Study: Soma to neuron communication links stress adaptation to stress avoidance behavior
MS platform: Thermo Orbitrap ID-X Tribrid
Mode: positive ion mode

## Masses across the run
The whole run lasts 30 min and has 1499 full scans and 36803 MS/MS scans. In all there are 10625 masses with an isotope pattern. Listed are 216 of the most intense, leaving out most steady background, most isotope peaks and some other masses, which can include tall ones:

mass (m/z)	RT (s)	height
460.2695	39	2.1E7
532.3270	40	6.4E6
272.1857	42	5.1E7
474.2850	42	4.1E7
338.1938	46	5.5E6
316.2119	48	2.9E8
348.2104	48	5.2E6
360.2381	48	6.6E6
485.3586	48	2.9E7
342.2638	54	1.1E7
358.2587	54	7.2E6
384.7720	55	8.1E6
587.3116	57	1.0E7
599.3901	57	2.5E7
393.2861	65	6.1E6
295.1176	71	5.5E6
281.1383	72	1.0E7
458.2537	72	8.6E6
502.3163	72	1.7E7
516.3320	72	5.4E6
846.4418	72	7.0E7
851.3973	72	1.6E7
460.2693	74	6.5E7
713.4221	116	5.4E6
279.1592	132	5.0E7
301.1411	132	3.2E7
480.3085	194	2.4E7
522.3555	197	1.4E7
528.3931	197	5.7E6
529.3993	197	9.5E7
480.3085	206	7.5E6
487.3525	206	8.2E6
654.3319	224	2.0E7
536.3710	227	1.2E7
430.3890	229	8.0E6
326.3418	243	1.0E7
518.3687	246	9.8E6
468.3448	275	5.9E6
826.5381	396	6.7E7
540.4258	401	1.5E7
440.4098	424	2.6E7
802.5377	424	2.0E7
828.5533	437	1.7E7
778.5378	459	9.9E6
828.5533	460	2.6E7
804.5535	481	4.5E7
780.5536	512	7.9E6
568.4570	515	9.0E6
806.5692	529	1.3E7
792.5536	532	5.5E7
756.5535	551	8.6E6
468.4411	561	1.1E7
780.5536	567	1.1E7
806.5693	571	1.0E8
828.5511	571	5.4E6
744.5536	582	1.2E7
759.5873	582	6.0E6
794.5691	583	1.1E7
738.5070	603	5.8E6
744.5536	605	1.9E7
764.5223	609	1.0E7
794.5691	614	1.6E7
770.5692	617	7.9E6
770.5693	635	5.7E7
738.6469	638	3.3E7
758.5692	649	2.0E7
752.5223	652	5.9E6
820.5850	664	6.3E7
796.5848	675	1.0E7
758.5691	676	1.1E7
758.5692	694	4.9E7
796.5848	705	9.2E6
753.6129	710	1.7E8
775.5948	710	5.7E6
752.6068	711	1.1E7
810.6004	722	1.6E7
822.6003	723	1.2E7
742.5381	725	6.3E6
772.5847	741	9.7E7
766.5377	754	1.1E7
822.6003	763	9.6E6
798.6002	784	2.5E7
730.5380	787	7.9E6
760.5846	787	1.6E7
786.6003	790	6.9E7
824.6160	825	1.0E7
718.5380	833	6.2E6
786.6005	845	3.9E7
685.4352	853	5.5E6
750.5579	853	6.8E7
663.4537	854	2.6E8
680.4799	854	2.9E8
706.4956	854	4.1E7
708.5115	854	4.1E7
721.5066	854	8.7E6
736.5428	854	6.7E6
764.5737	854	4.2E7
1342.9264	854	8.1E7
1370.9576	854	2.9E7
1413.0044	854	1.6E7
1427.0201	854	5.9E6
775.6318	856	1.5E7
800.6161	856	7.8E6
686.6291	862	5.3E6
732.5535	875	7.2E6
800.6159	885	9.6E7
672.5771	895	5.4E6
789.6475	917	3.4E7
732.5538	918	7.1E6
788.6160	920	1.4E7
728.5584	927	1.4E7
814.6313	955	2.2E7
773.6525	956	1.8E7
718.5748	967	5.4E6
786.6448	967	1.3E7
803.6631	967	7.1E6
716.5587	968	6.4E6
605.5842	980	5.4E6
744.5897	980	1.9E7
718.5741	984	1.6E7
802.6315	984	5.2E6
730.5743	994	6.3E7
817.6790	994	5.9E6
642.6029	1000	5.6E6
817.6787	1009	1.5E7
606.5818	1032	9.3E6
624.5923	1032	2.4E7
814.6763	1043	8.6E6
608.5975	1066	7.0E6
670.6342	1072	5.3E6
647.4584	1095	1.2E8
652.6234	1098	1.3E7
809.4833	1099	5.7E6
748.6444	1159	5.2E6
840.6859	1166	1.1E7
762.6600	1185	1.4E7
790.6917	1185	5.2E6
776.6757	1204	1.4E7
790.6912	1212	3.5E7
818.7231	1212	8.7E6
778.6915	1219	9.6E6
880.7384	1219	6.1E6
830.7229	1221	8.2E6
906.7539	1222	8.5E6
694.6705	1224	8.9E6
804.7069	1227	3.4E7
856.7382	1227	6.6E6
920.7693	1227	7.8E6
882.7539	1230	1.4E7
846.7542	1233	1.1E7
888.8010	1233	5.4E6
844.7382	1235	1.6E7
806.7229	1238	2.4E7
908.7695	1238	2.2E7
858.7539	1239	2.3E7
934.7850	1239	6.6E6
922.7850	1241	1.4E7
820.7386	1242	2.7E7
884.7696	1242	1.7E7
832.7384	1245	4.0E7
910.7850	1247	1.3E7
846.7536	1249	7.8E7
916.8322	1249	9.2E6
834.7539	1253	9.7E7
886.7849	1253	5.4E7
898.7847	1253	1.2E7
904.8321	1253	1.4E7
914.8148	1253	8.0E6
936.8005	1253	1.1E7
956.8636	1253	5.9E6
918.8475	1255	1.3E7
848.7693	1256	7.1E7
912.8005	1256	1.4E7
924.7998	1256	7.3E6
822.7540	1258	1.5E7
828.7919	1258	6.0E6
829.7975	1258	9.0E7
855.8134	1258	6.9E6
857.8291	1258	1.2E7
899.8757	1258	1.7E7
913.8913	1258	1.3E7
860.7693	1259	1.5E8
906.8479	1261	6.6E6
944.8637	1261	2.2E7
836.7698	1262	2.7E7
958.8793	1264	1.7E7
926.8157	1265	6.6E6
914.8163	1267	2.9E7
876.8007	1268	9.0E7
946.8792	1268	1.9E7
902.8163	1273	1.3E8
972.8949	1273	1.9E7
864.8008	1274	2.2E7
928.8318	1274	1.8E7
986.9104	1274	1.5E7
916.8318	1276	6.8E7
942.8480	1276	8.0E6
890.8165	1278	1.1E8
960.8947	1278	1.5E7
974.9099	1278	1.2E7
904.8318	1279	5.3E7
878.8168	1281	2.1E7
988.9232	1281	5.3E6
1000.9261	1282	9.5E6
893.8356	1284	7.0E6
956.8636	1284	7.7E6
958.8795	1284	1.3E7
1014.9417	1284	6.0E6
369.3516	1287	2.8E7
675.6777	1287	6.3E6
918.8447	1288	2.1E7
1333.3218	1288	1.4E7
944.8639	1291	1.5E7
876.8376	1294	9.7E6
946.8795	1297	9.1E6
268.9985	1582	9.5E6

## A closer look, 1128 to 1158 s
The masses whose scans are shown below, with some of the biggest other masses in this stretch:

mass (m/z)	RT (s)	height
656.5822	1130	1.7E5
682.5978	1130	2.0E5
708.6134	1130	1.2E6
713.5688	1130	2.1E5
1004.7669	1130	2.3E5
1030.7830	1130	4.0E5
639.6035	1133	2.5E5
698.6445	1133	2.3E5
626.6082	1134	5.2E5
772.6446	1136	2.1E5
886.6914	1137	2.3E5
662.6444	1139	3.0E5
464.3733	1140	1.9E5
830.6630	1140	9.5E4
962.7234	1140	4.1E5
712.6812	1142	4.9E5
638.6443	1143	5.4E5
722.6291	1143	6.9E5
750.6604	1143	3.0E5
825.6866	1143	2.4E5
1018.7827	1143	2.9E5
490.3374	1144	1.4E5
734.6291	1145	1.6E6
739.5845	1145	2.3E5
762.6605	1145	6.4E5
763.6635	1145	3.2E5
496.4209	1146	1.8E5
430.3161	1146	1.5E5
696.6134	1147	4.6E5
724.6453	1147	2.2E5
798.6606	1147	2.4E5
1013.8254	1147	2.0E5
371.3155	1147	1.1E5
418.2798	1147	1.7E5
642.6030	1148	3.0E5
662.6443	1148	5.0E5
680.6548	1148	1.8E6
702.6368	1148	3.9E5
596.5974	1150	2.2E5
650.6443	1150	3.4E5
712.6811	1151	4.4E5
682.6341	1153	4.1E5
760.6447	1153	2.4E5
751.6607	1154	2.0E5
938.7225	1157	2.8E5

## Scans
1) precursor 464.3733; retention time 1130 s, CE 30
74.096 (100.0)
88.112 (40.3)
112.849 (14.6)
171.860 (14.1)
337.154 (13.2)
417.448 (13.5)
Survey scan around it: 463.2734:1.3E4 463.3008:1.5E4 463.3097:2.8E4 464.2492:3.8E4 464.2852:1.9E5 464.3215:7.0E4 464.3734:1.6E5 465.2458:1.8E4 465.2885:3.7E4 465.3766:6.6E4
Best ion formula, uncertain: C28H50NO4+. Estimated probability 0.79. The spectrum may be mixed.
Fragment ions: m/z 74.096 C4H12N+; m/z 88.112 C5H14N+

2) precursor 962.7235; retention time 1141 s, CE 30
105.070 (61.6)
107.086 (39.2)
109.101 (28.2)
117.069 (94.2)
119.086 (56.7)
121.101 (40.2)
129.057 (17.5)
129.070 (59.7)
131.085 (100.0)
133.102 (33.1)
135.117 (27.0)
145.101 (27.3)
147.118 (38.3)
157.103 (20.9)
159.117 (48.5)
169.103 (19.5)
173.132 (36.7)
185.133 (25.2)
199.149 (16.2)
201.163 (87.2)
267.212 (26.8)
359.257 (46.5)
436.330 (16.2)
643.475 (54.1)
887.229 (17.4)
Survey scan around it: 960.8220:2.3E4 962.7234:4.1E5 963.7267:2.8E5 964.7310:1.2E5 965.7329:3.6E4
The ion is C63H96NO6+. Estimated probability 0.99. Class: Glycerolipids.
Fragment ions: m/z 105.070 C8H9+; m/z 107.086 C8H11+; m/z 109.101 C8H13+; m/z 117.069 C9H9+; m/z 119.086 C9H11+; m/z 121.101 C9H13+; m/z 129.070 C10H9+; m/z 131.085 C10H11+; m/z 133.102 C10H13+; m/z 135.117 C10H15+; m/z 145.101 C11H13+; m/z 159.117 C12H15+; m/z 173.132 C13H17+; m/z 185.133 C14H17+; m/z 199.149 C15H19+; m/z 201.163 C15H21+; m/z 359.257 C23H35O3+; m/z 643.475 C46H61NO+•

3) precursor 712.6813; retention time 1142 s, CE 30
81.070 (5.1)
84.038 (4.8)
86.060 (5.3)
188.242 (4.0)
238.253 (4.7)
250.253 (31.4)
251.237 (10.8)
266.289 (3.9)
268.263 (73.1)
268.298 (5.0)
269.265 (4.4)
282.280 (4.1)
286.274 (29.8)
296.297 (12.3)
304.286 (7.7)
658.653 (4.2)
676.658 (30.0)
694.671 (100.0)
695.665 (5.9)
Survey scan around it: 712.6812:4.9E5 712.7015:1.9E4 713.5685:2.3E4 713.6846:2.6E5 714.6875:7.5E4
Ion C44H90NO5+, likely [M+H]+ of C44H89NO5; structure open. Estimated probability 0.98. Class: Sphingolipids.
Fragment ions: m/z 81.070 C6H9+; m/z 86.060 C4H8NO+; m/z 238.253 C16H32N+; m/z 250.253 C17H32N+; m/z 251.237 C17H31O+; m/z 268.263 C17H34NO+; m/z 286.274 C17H36NO2+; m/z 676.658 C44H86NO3+ (loss of 2 H2O); m/z 694.671 C44H88NO4+ (loss of H2O)

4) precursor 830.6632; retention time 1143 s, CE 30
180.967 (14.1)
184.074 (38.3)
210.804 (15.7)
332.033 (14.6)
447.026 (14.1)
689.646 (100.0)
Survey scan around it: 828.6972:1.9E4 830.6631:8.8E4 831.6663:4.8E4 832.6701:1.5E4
The ion is C47H93NO8P+.

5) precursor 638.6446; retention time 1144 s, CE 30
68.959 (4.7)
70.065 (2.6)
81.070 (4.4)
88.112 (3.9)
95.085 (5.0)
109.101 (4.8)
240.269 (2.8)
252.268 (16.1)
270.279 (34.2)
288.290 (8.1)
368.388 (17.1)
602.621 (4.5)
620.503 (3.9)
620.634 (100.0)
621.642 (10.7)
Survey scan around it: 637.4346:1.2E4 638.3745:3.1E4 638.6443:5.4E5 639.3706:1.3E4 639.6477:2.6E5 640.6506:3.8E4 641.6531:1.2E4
Ion C41H84NO3+, likely [M+H]+ of C41H83NO3; structure open. Estimated probability 1.00. Class: Sphingolipids.
Fragment ions: m/z 81.070 C6H9+; m/z 95.085 C7H11+; m/z 109.101 C8H13+; m/z 252.268 C17H34N+; m/z 270.279 C17H36NO+; m/z 368.388 C24H50NO+; m/z 602.621 C41H80NO+ (loss of 2 H2O); m/z 620.634 C41H82NO2+ (loss of H2O)

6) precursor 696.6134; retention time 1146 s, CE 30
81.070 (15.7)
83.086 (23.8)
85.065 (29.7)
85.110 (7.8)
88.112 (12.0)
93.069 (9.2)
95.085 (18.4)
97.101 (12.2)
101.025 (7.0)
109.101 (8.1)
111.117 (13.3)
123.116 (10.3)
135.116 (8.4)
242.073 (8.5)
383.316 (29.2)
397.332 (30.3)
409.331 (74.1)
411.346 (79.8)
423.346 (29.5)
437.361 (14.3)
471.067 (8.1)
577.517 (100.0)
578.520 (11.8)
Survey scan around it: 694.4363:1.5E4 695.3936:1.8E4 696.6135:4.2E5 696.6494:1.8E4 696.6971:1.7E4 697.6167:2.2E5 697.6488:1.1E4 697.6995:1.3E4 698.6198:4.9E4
The ion is C42H82NO6+. Estimated probability 0.99. Class: Glycerolipids.
Fragment ions: m/z 81.070 C6H9+; m/z 83.086 C6H11+; m/z 85.065 C5H9O+; m/z 93.069 C7H9+; m/z 95.085 C7H11+; m/z 97.101 C7H13+; m/z 109.101 C8H13+; m/z 111.117 C8H15+; m/z 123.116 C9H15+; m/z 135.116 C10H15+; m/z 383.316 C23H43O4+; m/z 409.331 C25H45O4+; m/z 411.346 C25H47O4+; m/z 423.346 C26H47O4+; m/z 437.361 C27H49O4+; m/z 577.517 C37H69O4+

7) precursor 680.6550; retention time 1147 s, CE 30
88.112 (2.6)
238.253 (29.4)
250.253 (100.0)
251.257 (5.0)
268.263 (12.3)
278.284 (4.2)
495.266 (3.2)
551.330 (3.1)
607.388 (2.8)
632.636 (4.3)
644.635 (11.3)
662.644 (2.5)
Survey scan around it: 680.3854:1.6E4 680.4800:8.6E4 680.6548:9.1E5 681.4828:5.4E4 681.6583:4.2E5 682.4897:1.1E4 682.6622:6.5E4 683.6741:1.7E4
Ion C43H86NO4+, likely [M+H]+ of C43H85NO4; structure open. Estimated probability 0.99. Class: Sphingolipids.
Fragment ions: m/z 238.253 C16H32N+; m/z 250.253 C17H32N+; m/z 268.263 C17H34NO+; m/z 278.284 C19H36N+; m/z 644.635 C43H82NO2+ (loss of 2 H2O)

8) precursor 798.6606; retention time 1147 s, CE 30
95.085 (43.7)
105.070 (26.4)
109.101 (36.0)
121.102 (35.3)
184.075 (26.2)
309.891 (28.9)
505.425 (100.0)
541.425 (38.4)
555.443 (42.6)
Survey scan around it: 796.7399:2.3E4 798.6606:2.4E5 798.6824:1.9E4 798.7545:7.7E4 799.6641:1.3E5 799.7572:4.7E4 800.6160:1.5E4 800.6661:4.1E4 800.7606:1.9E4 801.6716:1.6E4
The ion is C50H88NO6+. Estimated probability 1.00. Class: Glycerolipids.
Fragment ions: m/z 95.085 C7H11+; m/z 105.070 C8H9+; m/z 109.101 C8H13+; m/z 121.102 C9H13+; m/z 184.075 C12H10NO+; m/z 505.425 C32H57O4+; m/z 541.425 C35H57O4+

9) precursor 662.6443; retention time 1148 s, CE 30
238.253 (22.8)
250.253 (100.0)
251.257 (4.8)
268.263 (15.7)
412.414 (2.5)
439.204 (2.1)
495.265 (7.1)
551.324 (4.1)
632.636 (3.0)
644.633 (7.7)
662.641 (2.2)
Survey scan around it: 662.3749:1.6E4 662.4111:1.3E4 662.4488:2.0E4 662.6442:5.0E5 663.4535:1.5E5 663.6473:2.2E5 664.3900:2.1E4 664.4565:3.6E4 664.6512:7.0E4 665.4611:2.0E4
Appears at about the same time as scan 7, and the two masses fit one molecule, C43H85NO4, as [M+H]+ there and [M+H-H2O]+ here. That would make the ion C43H84NO3+.
Fragment ions: m/z 238.253 C16H32N+; m/z 250.253 C17H32N+; m/z 268.263 C17H34NO+; m/z 644.633 C43H82NO2+ (loss of H2O); m/z 662.641 C43H84NO3+ precursor

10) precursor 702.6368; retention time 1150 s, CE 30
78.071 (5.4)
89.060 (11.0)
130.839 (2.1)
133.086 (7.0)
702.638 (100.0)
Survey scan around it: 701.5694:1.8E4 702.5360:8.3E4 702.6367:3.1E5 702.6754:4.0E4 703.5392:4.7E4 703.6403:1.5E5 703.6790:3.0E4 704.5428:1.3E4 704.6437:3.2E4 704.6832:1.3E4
Appears at about the same time as scan 7, and the two masses fit one molecule, C43H85NO4, as [M+H]+ there and [M+Na]+ here. Likely the lipid Cer 43:1;O3 (C43H85NO4, [M+Na]+). This ion alone may not settle the call. Estimated probability 0.82.

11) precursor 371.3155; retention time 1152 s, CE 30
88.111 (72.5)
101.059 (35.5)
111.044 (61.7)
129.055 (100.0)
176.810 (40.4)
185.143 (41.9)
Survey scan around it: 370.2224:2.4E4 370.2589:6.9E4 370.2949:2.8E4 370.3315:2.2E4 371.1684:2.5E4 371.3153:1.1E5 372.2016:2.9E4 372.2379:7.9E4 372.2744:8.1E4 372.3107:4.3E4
The ion is C22H43O4+. Estimated probability 0.92.
Fragment ions: m/z 101.059 C5H9O2+; m/z 111.044 C6H7O2+; m/z 129.055 C6H9O3+

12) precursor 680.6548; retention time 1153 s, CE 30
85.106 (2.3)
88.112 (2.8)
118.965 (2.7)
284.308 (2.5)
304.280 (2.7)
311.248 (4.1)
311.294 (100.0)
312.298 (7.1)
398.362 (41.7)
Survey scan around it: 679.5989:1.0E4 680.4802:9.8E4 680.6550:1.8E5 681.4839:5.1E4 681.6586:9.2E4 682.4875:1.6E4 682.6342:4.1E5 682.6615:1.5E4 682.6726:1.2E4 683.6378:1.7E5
Comes out with scan 10, and together they fit one molecule, C43H85NO4, as [M+Na]+ there and [M+H]+ here. So this ion is probably C43H86NO4+.
Fragment ions: m/z 311.294 C20H39O2+; m/z 398.362 C24H48NO3+

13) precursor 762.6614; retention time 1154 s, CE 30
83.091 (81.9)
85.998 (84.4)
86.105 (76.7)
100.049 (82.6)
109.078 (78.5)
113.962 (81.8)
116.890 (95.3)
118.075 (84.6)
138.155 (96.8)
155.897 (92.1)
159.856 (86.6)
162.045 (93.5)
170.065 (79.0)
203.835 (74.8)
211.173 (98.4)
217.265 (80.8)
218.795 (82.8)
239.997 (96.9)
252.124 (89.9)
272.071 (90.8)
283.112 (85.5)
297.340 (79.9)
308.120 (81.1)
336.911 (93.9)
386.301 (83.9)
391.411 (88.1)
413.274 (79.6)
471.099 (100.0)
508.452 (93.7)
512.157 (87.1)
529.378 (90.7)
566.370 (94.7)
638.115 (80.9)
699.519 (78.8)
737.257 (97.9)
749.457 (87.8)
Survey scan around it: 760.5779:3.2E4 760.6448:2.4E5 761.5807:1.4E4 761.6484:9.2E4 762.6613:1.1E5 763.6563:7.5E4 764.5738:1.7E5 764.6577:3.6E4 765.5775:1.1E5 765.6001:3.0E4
Best ion formula, uncertain: C47H88NO6+. This scan alone may not settle the call. Much of the strong signal is not assigned to this ion.

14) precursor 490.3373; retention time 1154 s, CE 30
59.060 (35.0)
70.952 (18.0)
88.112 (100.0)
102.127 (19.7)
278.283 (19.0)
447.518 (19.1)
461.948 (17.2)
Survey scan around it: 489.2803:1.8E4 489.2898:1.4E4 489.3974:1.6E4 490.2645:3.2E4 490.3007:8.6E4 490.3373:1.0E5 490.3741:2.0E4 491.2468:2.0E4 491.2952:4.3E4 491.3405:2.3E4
Fragments with one fitting formula: 102.127 C6H16N+, 88.112 C5H14N+, 59.060 C2H7N2+. The spectrum may be mixed.

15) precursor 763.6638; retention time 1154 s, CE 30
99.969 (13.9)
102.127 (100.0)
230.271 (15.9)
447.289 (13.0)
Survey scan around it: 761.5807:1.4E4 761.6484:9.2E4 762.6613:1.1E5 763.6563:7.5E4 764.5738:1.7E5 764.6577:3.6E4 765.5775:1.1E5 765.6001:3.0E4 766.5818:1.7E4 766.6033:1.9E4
Best ion formula, uncertain: C47H88NO6+. What was isolated is the M+1 isotope of that ion. Estimated probability 0.63.

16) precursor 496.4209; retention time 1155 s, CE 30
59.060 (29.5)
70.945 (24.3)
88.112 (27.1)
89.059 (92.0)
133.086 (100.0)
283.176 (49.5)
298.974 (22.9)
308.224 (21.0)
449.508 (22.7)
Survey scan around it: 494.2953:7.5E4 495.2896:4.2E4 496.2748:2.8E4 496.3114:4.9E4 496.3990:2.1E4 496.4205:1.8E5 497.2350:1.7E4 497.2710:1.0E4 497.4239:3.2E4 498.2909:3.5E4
Best ion formula, uncertain: C26H58NO7+. This scan alone may not settle the call. Estimated probability 0.90.

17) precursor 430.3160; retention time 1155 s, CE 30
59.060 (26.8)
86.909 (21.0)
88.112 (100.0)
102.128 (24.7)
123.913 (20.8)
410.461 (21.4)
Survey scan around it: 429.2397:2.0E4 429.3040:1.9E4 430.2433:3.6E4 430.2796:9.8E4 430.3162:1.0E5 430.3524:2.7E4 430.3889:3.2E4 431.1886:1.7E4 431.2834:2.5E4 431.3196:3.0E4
Fragments with one fitting formula: 102.128 C6H16N+, 88.112 C5H14N+, 59.060 C2H7N2+. The spectrum may be mixed.

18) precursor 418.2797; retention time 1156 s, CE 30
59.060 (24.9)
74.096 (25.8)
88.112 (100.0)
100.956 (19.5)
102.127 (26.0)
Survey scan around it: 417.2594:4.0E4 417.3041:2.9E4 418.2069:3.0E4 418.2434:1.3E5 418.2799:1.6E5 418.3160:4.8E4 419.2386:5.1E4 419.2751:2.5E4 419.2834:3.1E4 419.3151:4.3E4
Best ion formula, uncertain: C21H40NO7+. This scan alone may not settle the call. Estimated probability 0.83. The spectrum may be mixed.
Fragment ions: m/z 74.096 C4H12N+; m/z 88.112 C5H14N+; m/z 102.127 C6H16N+

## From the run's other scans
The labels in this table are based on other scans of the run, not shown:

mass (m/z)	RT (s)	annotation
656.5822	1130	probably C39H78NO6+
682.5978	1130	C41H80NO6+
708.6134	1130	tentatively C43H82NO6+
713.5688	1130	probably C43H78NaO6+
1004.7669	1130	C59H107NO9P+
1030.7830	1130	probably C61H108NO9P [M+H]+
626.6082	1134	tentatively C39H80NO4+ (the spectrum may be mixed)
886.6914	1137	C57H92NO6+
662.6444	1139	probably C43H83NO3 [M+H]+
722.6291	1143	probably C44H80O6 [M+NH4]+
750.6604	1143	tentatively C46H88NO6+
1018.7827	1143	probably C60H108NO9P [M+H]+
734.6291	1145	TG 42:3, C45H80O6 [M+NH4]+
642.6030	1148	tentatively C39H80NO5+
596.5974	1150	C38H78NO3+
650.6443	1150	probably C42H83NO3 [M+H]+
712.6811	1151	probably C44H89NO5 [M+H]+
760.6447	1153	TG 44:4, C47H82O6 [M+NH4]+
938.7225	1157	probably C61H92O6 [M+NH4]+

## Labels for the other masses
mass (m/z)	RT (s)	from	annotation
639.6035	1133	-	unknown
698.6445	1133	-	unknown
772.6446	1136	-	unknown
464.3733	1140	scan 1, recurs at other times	tentatively C28H50NO4+ (the spectrum may be mixed) (perhaps background, or a peak's tail)
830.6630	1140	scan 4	probably C47H93NO8P+
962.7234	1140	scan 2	C63H96NO6+
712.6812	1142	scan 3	probably C44H89NO5 [M+H]+
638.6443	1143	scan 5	probably C41H83NO3 [M+H]+
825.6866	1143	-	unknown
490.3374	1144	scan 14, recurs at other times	unknown (perhaps background, or a peak's tail)
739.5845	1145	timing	probably [M+Na]+ of the molecule that gives 734.6291 (TG 42:3)
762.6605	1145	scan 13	tentatively C47H88NO6+ (the spectrum may be mixed)
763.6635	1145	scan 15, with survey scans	probably an isotope peak of 762.6605
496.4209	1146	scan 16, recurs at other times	tentatively C26H58NO7+ (perhaps background, or a peak's tail)
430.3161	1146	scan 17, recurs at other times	unknown (perhaps background, or a peak's tail)
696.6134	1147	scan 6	C42H82NO6+
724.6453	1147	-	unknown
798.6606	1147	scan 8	C50H88NO6+
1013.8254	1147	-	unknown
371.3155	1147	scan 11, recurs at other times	C22H43O4+ (perhaps background, or a peak's tail)
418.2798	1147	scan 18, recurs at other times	tentatively C21H40NO7+ (the spectrum may be mixed) (perhaps background, or a peak's tail)
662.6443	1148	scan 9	probably C43H83NO3 [M+H]+
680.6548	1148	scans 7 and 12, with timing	probably [M+H]+ of the molecule that gives 702.6368 (likely Cer 43:1;O3)
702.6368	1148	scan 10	likely Cer 43:1;O3, C43H85NO4 [M+Na]+
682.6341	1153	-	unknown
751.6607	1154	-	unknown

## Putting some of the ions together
- At 1145 s, 2 masses probably come from one molecule, TG 42:3 (C45H80O6): 734.6291 [M+NH4]+ and 739.5845 [M+Na]+.
- At 1148 s, 2 masses probably come from one molecule, likely Cer 43:1;O3 (C43H85NO4): 702.6368 [M+Na]+ and 680.6548 [M+H]+.